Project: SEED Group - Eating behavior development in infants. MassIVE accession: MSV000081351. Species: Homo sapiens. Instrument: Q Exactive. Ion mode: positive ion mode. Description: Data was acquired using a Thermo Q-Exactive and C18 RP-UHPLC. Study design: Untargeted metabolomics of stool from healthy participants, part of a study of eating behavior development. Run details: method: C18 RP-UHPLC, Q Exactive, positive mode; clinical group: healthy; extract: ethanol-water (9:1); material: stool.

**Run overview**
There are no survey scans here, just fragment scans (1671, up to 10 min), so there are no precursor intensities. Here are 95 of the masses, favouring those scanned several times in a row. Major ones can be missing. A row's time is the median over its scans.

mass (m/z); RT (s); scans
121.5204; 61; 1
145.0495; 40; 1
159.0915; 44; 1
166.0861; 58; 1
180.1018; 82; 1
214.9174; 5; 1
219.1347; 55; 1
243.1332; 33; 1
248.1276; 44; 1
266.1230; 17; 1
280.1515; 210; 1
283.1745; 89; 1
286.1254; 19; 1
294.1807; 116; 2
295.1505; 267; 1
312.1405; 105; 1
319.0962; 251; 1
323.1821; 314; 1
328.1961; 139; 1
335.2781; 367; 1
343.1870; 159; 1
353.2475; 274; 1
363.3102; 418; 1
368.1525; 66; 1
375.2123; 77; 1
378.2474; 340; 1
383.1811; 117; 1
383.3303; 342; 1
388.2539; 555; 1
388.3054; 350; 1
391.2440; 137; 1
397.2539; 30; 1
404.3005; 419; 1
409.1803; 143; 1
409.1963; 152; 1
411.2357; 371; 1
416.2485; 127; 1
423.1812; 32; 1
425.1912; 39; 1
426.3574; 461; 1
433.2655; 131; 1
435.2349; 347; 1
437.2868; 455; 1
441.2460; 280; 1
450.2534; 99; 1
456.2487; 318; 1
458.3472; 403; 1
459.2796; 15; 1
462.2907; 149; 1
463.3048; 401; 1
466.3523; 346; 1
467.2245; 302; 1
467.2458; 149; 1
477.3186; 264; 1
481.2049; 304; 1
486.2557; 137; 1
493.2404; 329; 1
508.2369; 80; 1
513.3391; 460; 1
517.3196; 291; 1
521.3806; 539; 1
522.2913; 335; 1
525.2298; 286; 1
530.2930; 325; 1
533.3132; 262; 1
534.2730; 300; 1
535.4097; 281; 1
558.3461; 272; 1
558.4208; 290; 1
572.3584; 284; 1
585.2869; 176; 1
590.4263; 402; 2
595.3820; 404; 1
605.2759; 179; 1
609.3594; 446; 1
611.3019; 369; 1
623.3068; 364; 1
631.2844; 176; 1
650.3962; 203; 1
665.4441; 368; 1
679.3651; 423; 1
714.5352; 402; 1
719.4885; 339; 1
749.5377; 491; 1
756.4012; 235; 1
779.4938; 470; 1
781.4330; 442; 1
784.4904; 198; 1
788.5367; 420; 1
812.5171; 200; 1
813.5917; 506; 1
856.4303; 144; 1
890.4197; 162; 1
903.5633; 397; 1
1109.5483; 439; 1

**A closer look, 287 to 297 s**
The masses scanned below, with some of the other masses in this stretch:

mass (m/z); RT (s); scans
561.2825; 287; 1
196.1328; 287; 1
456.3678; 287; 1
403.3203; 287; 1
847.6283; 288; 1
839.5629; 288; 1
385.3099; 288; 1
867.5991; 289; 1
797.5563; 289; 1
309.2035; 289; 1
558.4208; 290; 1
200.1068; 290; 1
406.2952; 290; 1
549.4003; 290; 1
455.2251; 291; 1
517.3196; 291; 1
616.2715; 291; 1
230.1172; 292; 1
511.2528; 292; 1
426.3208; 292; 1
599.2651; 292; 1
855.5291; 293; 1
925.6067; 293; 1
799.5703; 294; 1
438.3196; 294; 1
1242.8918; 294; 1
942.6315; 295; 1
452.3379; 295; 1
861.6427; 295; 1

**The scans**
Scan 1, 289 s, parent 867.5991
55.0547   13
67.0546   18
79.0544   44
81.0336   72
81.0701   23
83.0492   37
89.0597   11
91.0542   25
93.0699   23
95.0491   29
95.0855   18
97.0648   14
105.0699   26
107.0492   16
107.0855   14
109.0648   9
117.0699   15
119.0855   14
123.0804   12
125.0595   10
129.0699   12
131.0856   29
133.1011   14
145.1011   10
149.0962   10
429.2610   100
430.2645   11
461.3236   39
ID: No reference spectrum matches. No formula scored well. By mass alone: 149.0962 C10H13O+, 145.1011 C11H13+, 131.0856 C10H11+, 129.0699 C10H9+, 123.0804 C8H11O+, 119.0855 C9H11+, 117.0699 C9H9+, 109.0648 C7H9O+, 107.0855 C8H11+, 107.0492 C7H7O+, 105.0699 C8H9+, 97.0648 C6H9O+, 95.0855 C7H11+, 95.0491 C6H7O+, 93.0699 C7H9+, 91.0542 C7H7+, 89.0597 C4H9O2+, 83.0492 C5H7O+, 81.0701 C6H9+, 81.0336 C5H5O+, 79.0544 C6H7+, 67.0546 C5H7+, 55.0547 C4H7+.

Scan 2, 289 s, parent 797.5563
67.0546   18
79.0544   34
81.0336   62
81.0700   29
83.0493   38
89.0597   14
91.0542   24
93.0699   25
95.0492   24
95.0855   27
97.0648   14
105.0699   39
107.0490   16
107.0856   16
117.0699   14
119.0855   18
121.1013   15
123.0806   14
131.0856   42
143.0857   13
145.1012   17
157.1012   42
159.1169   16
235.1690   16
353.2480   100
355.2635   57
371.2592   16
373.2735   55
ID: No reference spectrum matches. No formula scored well. By mass alone: 159.1169 C12H15+, 157.1012 C12H13+, 145.1012 C11H13+, 143.0857 C11H11+, 131.0856 C10H11+, 123.0806 C8H11O+, 121.1013 C9H13+, 119.0855 C9H11+, 117.0699 C9H9+, 107.0856 C8H11+, 107.0490 C7H7O+, 105.0699 C8H9+, 97.0648 C6H9O+, 95.0855 C7H11+, 95.0492 C6H7O+, 93.0699 C7H9+, 91.0542 C7H7+, 89.0597 C4H9O2+, 83.0493 C5H7O+, 81.0700 C6H9+, 81.0336 C5H5O+, 79.0544 C6H7+, 67.0546 C5H7+.

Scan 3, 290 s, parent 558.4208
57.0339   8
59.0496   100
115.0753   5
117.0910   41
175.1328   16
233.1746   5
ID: PPG (9), CC(O)COC(C)COC(C)COC(C)COC(C)COC(C)COC(C)COC(C)COC(C)CO; C27H56O10, [M+NH4]+. No standard was run.
Peak formulas, by exact mass:
m/z 57.0339 C3H5O+
m/z 59.0496 C3H7O+
m/z 115.0753 C6H11O2+
m/z 117.0910 C6H13O2+
m/z 175.1328 C9H19O3+
m/z 233.1746 C12H25O4+
Possible structures for C27H56O10 [M+NH4]+ (probability):
PPG (9), CC(O)COC(C)COC(C)COC(C)COC(C)COC(C)COC(C)COC(C)COC(C)CO 0.97
something else 0.03

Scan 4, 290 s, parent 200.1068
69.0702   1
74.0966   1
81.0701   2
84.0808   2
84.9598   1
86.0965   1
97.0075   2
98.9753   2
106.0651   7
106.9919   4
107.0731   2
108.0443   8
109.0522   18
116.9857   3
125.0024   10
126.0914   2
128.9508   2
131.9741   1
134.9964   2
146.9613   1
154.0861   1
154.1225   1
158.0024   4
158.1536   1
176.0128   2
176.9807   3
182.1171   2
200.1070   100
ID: Likely formula C13H13NO ([M+H]+, ion C13H14NO+).
Peak formulas, by exact mass:
m/z 69.0702 C5H9+
m/z 81.0701 C6H9+
m/z 84.0808 C5H10N+
m/z 106.0651 C7H8N+
m/z 107.0731 C7H9N+•
m/z 108.0443 C6H6NO+
m/z 109.0522 C6H7NO+•
m/z 200.1070 C13H14NO+ (precursor)

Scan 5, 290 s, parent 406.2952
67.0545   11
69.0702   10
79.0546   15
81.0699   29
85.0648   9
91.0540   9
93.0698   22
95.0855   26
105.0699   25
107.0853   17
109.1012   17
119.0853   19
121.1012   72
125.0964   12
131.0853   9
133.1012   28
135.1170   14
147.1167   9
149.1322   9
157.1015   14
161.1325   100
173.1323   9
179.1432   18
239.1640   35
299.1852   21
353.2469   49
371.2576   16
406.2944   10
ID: Ion formula C24H40NO4+; adduct and structure open.
Peak formulas, by exact mass:
m/z 67.0545 C5H7+
m/z 69.0702 C5H9+
m/z 79.0546 C6H7+
m/z 81.0699 C6H9+
m/z 85.0648 C5H9O+
m/z 91.0540 C7H7+
m/z 93.0698 C7H9+
m/z 95.0855 C7H11+
m/z 105.0699 C8H9+
m/z 107.0853 C8H11+
m/z 109.1012 C8H13+
m/z 119.0853 C9H11+
m/z 121.1012 C9H13+
m/z 125.0964 C8H13O+
m/z 131.0853 C10H11+
m/z 135.1170 C10H15+
m/z 147.1167 C11H15+
m/z 149.1322 C11H17+
m/z 157.1015 C12H13+
m/z 161.1325 C12H17+
m/z 173.1323 C13H17+
m/z 179.1432 C12H19O+
m/z 239.1640 C14H23O3+
m/z 353.2469 C24H33O2+
m/z 371.2576 C24H35O3+
m/z 406.2944 C24H40NO4+ (precursor)

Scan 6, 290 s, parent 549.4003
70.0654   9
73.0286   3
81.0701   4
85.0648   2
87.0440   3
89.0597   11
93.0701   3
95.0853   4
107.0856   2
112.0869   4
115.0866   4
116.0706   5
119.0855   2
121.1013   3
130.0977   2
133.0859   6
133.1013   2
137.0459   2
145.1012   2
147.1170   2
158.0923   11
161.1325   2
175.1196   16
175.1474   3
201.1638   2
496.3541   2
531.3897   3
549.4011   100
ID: [M+H]+ of C30H52N4O5: Arg-UDCA, CC(CCC(=O)NC(CCCNC(=N)N)C(=O)O)C1CCC2C3C(O)CC4CC(O)CCC4(C)C3CCC12C, or an isomer much like it.
Peak formulas, by exact mass:
m/z 70.0654 C4H8N+
m/z 73.0286 C3H5O2+
m/z 81.0701 C6H9+
m/z 85.0648 C5H9O+
m/z 87.0440 C4H7O2+
m/z 93.0701 C7H9+
m/z 95.0853 C7H11+
m/z 107.0856 C8H11+
m/z 112.0869 C5H10N3+
m/z 115.0866 C5H11N2O+
m/z 116.0706 C5H10NO2+
m/z 119.0855 C9H11+
m/z 121.1013 C9H13+
m/z 130.0977 C5H12N3O+
m/z 137.0459 C5H5N4O+
m/z 145.1012 C11H13+
m/z 147.1170 C11H15+
m/z 158.0923 C6H12N3O2+
m/z 161.1325 C12H17+
m/z 175.1196 C6H15N4O2+
m/z 175.1474 C13H19+
m/z 201.1638 C15H21+
m/z 496.3541 C30H46N3O3+
m/z 531.3897 C30H51N4O4+
m/z 549.4011 C30H53N4O5+ (precursor)

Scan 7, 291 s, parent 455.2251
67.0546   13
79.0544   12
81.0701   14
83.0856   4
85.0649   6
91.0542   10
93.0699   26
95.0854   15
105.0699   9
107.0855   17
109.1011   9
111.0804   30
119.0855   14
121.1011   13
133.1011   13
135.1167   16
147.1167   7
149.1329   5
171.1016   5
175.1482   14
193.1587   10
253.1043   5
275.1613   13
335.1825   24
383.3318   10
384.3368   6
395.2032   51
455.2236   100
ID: Likely formula C21H36O9 ([M+Na]+, ion C21H36NaO9+).
Peak formulas, by exact mass:
m/z 67.0546 C5H7+
m/z 79.0544 C6H7+
m/z 81.0701 C6H9+
m/z 83.0856 C6H11+
m/z 85.0649 C5H9O+
m/z 91.0542 C7H7+
m/z 93.0699 C7H9+
m/z 95.0854 C7H11+
m/z 105.0699 C8H9+
m/z 107.0855 C8H11+
m/z 109.1011 C8H13+
m/z 111.0804 C7H11O+
m/z 119.0855 C9H11+
m/z 121.1011 C9H13+
m/z 135.1167 C10H15+
m/z 147.1167 C11H15+
m/z 149.1329 C11H17+
m/z 171.1016 C9H15O3+
m/z 175.1482 C13H19+
m/z 193.1587 C13H21O+
m/z 253.1043 C11H18NaO5+
m/z 275.1613 C15H24NaO3+
m/z 335.1825 C17H28NaO5+
m/z 395.2032 C19H32NaO7+
m/z 455.2236 C21H36NaO9+ (precursor)

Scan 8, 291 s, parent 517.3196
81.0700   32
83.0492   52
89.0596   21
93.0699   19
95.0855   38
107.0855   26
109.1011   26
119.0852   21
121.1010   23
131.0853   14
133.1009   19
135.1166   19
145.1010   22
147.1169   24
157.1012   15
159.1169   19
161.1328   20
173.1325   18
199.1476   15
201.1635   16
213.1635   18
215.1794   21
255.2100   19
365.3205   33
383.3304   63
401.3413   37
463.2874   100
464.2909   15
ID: Likely formula C27H48O7S ([M+H]+, ion C27H49O7S+).
Peak formulas, by exact mass:
m/z 81.0700 C6H9+
m/z 83.0492 C5H7O+
m/z 93.0699 C7H9+
m/z 95.0855 C7H11+
m/z 107.0855 C8H11+
m/z 109.1011 C8H13+
m/z 119.0852 C9H11+
m/z 121.1010 C9H13+
m/z 131.0853 C10H11+
m/z 135.1166 C10H15+
m/z 145.1010 C11H13+
m/z 147.1169 C11H15+
m/z 157.1012 C12H13+
m/z 159.1169 C12H15+
m/z 161.1328 C12H17+
m/z 173.1325 C13H17+
m/z 199.1476 C15H19+
m/z 201.1635 C15H21+
m/z 213.1635 C16H21+
m/z 215.1794 C16H23+
m/z 255.2100 C19H27+
m/z 463.2874 C27H43O4S+
Possible structures for C27H48O7S [M+H]+ (probability):
CC(CCCC(C)C1CCC2C3C(O)CC4CC(O)CCC4(C)C3CC(O)C12C)COS(=O)(=O)O (in silico) 0.13
something else 0.87

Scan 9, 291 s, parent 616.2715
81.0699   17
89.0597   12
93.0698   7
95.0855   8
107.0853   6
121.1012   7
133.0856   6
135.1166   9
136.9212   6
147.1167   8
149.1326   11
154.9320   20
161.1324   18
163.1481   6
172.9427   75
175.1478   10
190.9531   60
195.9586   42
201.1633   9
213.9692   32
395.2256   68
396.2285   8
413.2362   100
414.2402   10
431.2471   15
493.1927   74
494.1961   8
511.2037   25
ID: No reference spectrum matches. No formula scored well. By mass alone: 163.1481 C12H19+, 161.1324 C12H17+, 149.1326 C11H17+, 147.1167 C11H15+, 135.1166 C10H15+, 121.1012 C9H13+, 107.0853 C8H11+, 95.0855 C7H11+, 93.0698 C7H9+, 89.0597 C4H9O2+, 81.0699 C6H9+.

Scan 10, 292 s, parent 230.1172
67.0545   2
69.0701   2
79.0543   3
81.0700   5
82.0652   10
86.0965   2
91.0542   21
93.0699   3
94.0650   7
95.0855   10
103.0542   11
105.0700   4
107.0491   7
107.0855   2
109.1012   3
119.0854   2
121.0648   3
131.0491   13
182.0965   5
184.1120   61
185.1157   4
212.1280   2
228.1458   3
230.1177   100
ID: Level 3: related to the [M+H]+ ion of 3-phenyl-2-pyrrolylpropanoic acid, O=C(O)C(Cc1ccccc1)n1cccc1, with +CH2 (+14.0157 Da). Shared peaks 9, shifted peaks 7. Formula C14H15NO2, [M+H]+. Suggests one more CH2 (methylated form or homolog). The scaffold is a hypothesis.
Peak formulas, by exact mass:
m/z 79.0543 C6H7+
m/z 82.0652 C5H8N+
m/z 91.0542 C7H7+
m/z 93.0699 C7H9+
m/z 94.0650 C6H8N+
m/z 103.0542 C8H7+
m/z 105.0700 C8H9+
m/z 107.0491 C7H7O+
m/z 107.0855 C8H11+
m/z 119.0854 C9H11+
m/z 121.0648 C8H9O+
m/z 131.0491 C9H7O+
m/z 182.0965 C13H12N+
m/z 184.1120 C13H14N+
m/z 230.1177 C14H16NO2+ (precursor)

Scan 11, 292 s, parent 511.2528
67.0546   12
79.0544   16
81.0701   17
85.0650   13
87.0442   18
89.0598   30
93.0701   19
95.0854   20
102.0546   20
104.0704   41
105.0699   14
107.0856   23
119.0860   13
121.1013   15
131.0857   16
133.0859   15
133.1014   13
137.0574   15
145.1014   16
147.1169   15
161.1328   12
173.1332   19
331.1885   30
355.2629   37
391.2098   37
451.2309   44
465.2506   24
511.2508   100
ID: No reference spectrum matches. No formula scored well. Neutral losses: C2H4O2 to 451.2309, C6H12O6 to 331.1885. By mass alone: 173.1332 C13H17+, 161.1328 C12H17+, 147.1169 C11H15+, 145.1014 C11H13+, 131.0857 C10H11+, 121.1013 C9H13+, 119.0860 C9H11+, 107.0856 C8H11+, 105.0699 C8H9+, 104.0704 C4H10NO2+, 102.0546 C4H8NO2+, 95.0854 C7H11+, 93.0701 C7H9+, 89.0598 C4H9O2+, 87.0442 C4H7O2+, 85.0650 C5H9O+, 81.0701 C6H9+, 79.0544 C6H7+, 67.0546 C5H7+.

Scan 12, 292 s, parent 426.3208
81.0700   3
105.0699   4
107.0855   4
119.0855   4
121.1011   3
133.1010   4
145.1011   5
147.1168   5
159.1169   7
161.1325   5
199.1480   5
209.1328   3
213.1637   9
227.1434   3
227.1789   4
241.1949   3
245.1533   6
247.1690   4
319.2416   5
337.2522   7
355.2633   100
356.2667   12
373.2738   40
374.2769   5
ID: cholic acid, C24H40O5, [M+NH4]+, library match (level 2). SMILES C12CC(O)C3(C)C(C(C)CCC(=O)O)CCC3C1C(O)CC1CC(O)CCC12C A positional isomer or stereoisomer could give the same spectrum.
Peak formulas, by exact mass:
m/z 81.0700 C6H9+
m/z 105.0699 C8H9+
m/z 107.0855 C8H11+
m/z 119.0855 C9H11+
m/z 121.1011 C9H13+
m/z 145.1011 C11H13+
m/z 147.1168 C11H15+
m/z 159.1169 C12H15+
m/z 161.1325 C12H17+
m/z 199.1480 C15H19+
m/z 209.1328 C16H17+
m/z 213.1637 C16H21+
m/z 227.1434 C16H19O+
m/z 227.1789 C17H23+
m/z 337.2522 C24H33O+
m/z 355.2633 C24H35O2+
m/z 373.2738 C24H37O3+

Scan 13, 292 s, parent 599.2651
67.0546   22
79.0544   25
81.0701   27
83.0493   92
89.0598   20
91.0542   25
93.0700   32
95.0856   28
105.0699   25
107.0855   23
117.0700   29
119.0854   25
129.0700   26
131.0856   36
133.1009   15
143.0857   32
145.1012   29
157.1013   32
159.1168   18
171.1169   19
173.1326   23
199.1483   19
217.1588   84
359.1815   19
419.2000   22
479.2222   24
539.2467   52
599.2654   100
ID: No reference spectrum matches. Tentative formulas, best first: C24H43N2O15+ 0.45. By mass alone: 173.1326 C13H17+, 171.1169 C13H15+, 159.1168 C12H15+, 157.1013 C12H13+, 145.1012 C11H13+, 143.0857 C11H11+, 131.0856 C10H11+, 129.0700 C10H9+, 119.0854 C9H11+, 117.0700 C9H9+, 107.0855 C8H11+, 105.0699 C8H9+, 95.0856 C7H11+, 93.0700 C7H9+, 91.0542 C7H7+, 89.0598 C4H9O2+, 83.0493 C5H7O+, 81.0701 C6H9+, 79.0544 C6H7+, 67.0546 C5H7+.

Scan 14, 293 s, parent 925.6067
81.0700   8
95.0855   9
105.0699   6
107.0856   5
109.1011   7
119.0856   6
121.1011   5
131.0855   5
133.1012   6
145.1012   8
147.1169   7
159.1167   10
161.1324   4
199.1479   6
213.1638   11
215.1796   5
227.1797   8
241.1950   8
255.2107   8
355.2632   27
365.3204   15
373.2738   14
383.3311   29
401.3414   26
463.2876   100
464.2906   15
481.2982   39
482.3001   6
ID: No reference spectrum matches. No formula scored well. By mass alone: 159.1167 C12H15+, 147.1169 C11H15+, 145.1012 C11H13+, 119.0856 C9H11+, 109.1011 C8H13+, 107.0856 C8H11+, 105.0699 C8H9+, 95.0855 C7H11+, 81.0700 C6H9+.

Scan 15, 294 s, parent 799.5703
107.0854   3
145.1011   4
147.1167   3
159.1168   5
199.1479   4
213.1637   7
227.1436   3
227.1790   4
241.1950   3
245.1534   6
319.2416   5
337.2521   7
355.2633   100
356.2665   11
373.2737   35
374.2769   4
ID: Ion formula probably C48H79O9+. This ion alone may not settle the call.
Peak formulas, by exact mass:
m/z 145.1011 C11H13+
m/z 159.1168 C12H15+
m/z 199.1479 C15H19+
m/z 213.1637 C16H21+
m/z 245.1534 C16H21O2+
m/z 319.2416 C24H31+
m/z 337.2521 C24H33O+
m/z 355.2633 C24H35O2+
m/z 373.2737 C24H37O3+

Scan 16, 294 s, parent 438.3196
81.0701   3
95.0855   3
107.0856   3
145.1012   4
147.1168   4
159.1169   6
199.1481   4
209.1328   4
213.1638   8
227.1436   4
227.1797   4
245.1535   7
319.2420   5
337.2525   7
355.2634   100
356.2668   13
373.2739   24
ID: Ion formula probably C25H44NO5+.
Peak formulas, by exact mass:
m/z 145.1012 C11H13+
m/z 159.1169 C12H15+
m/z 199.1481 C15H19+
m/z 213.1638 C16H21+
m/z 227.1436 C16H19O+
m/z 227.1797 C17H23+
m/z 319.2420 C24H31+
m/z 337.2525 C24H33O+
m/z 355.2634 C24H35O2+
m/z 373.2739 C24H37O3+

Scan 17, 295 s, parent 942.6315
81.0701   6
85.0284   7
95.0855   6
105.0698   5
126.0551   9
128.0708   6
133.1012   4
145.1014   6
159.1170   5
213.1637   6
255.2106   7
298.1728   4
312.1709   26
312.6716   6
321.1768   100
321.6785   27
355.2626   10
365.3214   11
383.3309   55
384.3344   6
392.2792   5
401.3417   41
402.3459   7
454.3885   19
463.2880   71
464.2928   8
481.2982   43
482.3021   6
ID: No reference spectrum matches. No formula scored well. By mass alone: 145.1014 C11H13+, 128.0708 C6H10NO2+, 126.0551 C6H8NO2+, 95.0855 C7H11+, 85.0284 C4H5O2+, 81.0701 C6H9+.

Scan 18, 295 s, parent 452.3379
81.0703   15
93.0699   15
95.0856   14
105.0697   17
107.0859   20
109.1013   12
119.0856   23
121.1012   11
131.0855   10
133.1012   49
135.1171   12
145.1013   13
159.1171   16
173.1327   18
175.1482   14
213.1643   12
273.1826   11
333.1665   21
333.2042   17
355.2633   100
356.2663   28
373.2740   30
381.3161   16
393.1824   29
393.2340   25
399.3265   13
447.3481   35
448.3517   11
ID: Ion formula probably C26H46NO5+.
Peak formulas, by exact mass:
m/z 81.0703 C6H9+
m/z 93.0699 C7H9+
m/z 95.0856 C7H11+
m/z 105.0697 C8H9+
m/z 107.0859 C8H11+
m/z 109.1013 C8H13+
m/z 119.0856 C9H11+
m/z 121.1012 C9H13+
m/z 131.0855 C10H11+
m/z 135.1171 C10H15+
m/z 145.1013 C11H13+
m/z 159.1171 C12H15+
m/z 173.1327 C13H17+
m/z 175.1482 C13H19+
m/z 213.1643 C16H21+
m/z 355.2633 C24H35O2+
m/z 373.2740 C24H37O3+

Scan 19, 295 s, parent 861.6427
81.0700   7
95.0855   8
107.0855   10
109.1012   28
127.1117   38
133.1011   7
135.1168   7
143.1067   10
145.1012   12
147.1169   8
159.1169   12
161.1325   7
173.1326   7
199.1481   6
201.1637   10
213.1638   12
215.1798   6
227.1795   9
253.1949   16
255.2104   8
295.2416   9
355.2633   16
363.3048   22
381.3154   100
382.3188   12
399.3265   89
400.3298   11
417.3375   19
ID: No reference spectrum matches. No formula scored well. By mass alone: 173.1326 C13H17+, 161.1325 C12H17+, 159.1169 C12H15+, 147.1169 C11H15+, 145.1012 C11H13+, 143.1067 C8H15O2+, 135.1168 C10H15+, 127.1117 C8H15O+, 109.1012 C8H13+, 107.0855 C8H11+, 95.0855 C7H11+, 81.0700 C6H9+.

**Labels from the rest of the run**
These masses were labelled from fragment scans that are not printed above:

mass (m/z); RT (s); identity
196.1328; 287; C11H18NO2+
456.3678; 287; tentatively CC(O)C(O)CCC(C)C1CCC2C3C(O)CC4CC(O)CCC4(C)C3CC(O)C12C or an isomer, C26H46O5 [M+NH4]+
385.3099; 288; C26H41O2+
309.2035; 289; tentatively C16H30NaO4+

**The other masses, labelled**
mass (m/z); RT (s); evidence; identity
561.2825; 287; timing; probably [M+2Na-H]+ of the molecule that gives 517.3196 (C27H48O7S)
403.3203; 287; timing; probably [M+H-2H2O]+ of the molecule that gives 456.3678 (C26H46O5)
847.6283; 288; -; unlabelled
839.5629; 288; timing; probably [2M+Na]+ of the molecule that gives 426.3208 (putatively cholic acid)
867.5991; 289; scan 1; unlabelled
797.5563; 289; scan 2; unlabelled
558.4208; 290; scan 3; PPG (9), C27H56O10 [M+NH4]+, usually a lab contaminant
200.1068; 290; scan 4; probably C13H13NO [M+H]+
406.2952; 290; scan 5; C24H40NO4+
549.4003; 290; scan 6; Arg-UDCA or an isomer, C30H52N4O5 [M+H]+
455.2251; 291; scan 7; probably C21H36O9 [M+Na]+
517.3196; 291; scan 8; probably C27H48O7S [M+H]+
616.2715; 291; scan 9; unlabelled
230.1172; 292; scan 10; probably C14H15NO2 [M+H]+
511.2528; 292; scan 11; unlabelled
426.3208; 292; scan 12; putatively cholic acid, C24H40O5 [M+NH4]+
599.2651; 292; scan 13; unlabelled
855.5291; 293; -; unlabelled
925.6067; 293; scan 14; unlabelled
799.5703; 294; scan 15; tentatively C48H79O9+
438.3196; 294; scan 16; tentatively C25H44NO5+
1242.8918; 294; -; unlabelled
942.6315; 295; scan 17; unlabelled
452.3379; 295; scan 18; tentatively C26H46NO5+
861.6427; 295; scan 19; unlabelled

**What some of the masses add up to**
- At 287 s, 2 masses probably come from one molecule, tentatively CC(O)C(O)CCC(C)C1CCC2C3C(O)CC4CC(O)CCC4(C)C3CC(O)C12C or an isomer (C26H46O5): 456.3678 [M+NH4]+ and 403.3203 [M+H-2H2O]+.
- At 291 s, 2 masses probably come from one molecule, C27H48O7S: 517.3196 [M+H]+ and 561.2825 [M+2Na-H]+.
- At 292 s, 2 masses probably come from one molecule, putatively cholic acid (C24H40O5): 426.3208 [M+NH4]+ and 839.5629 [2M+Na]+.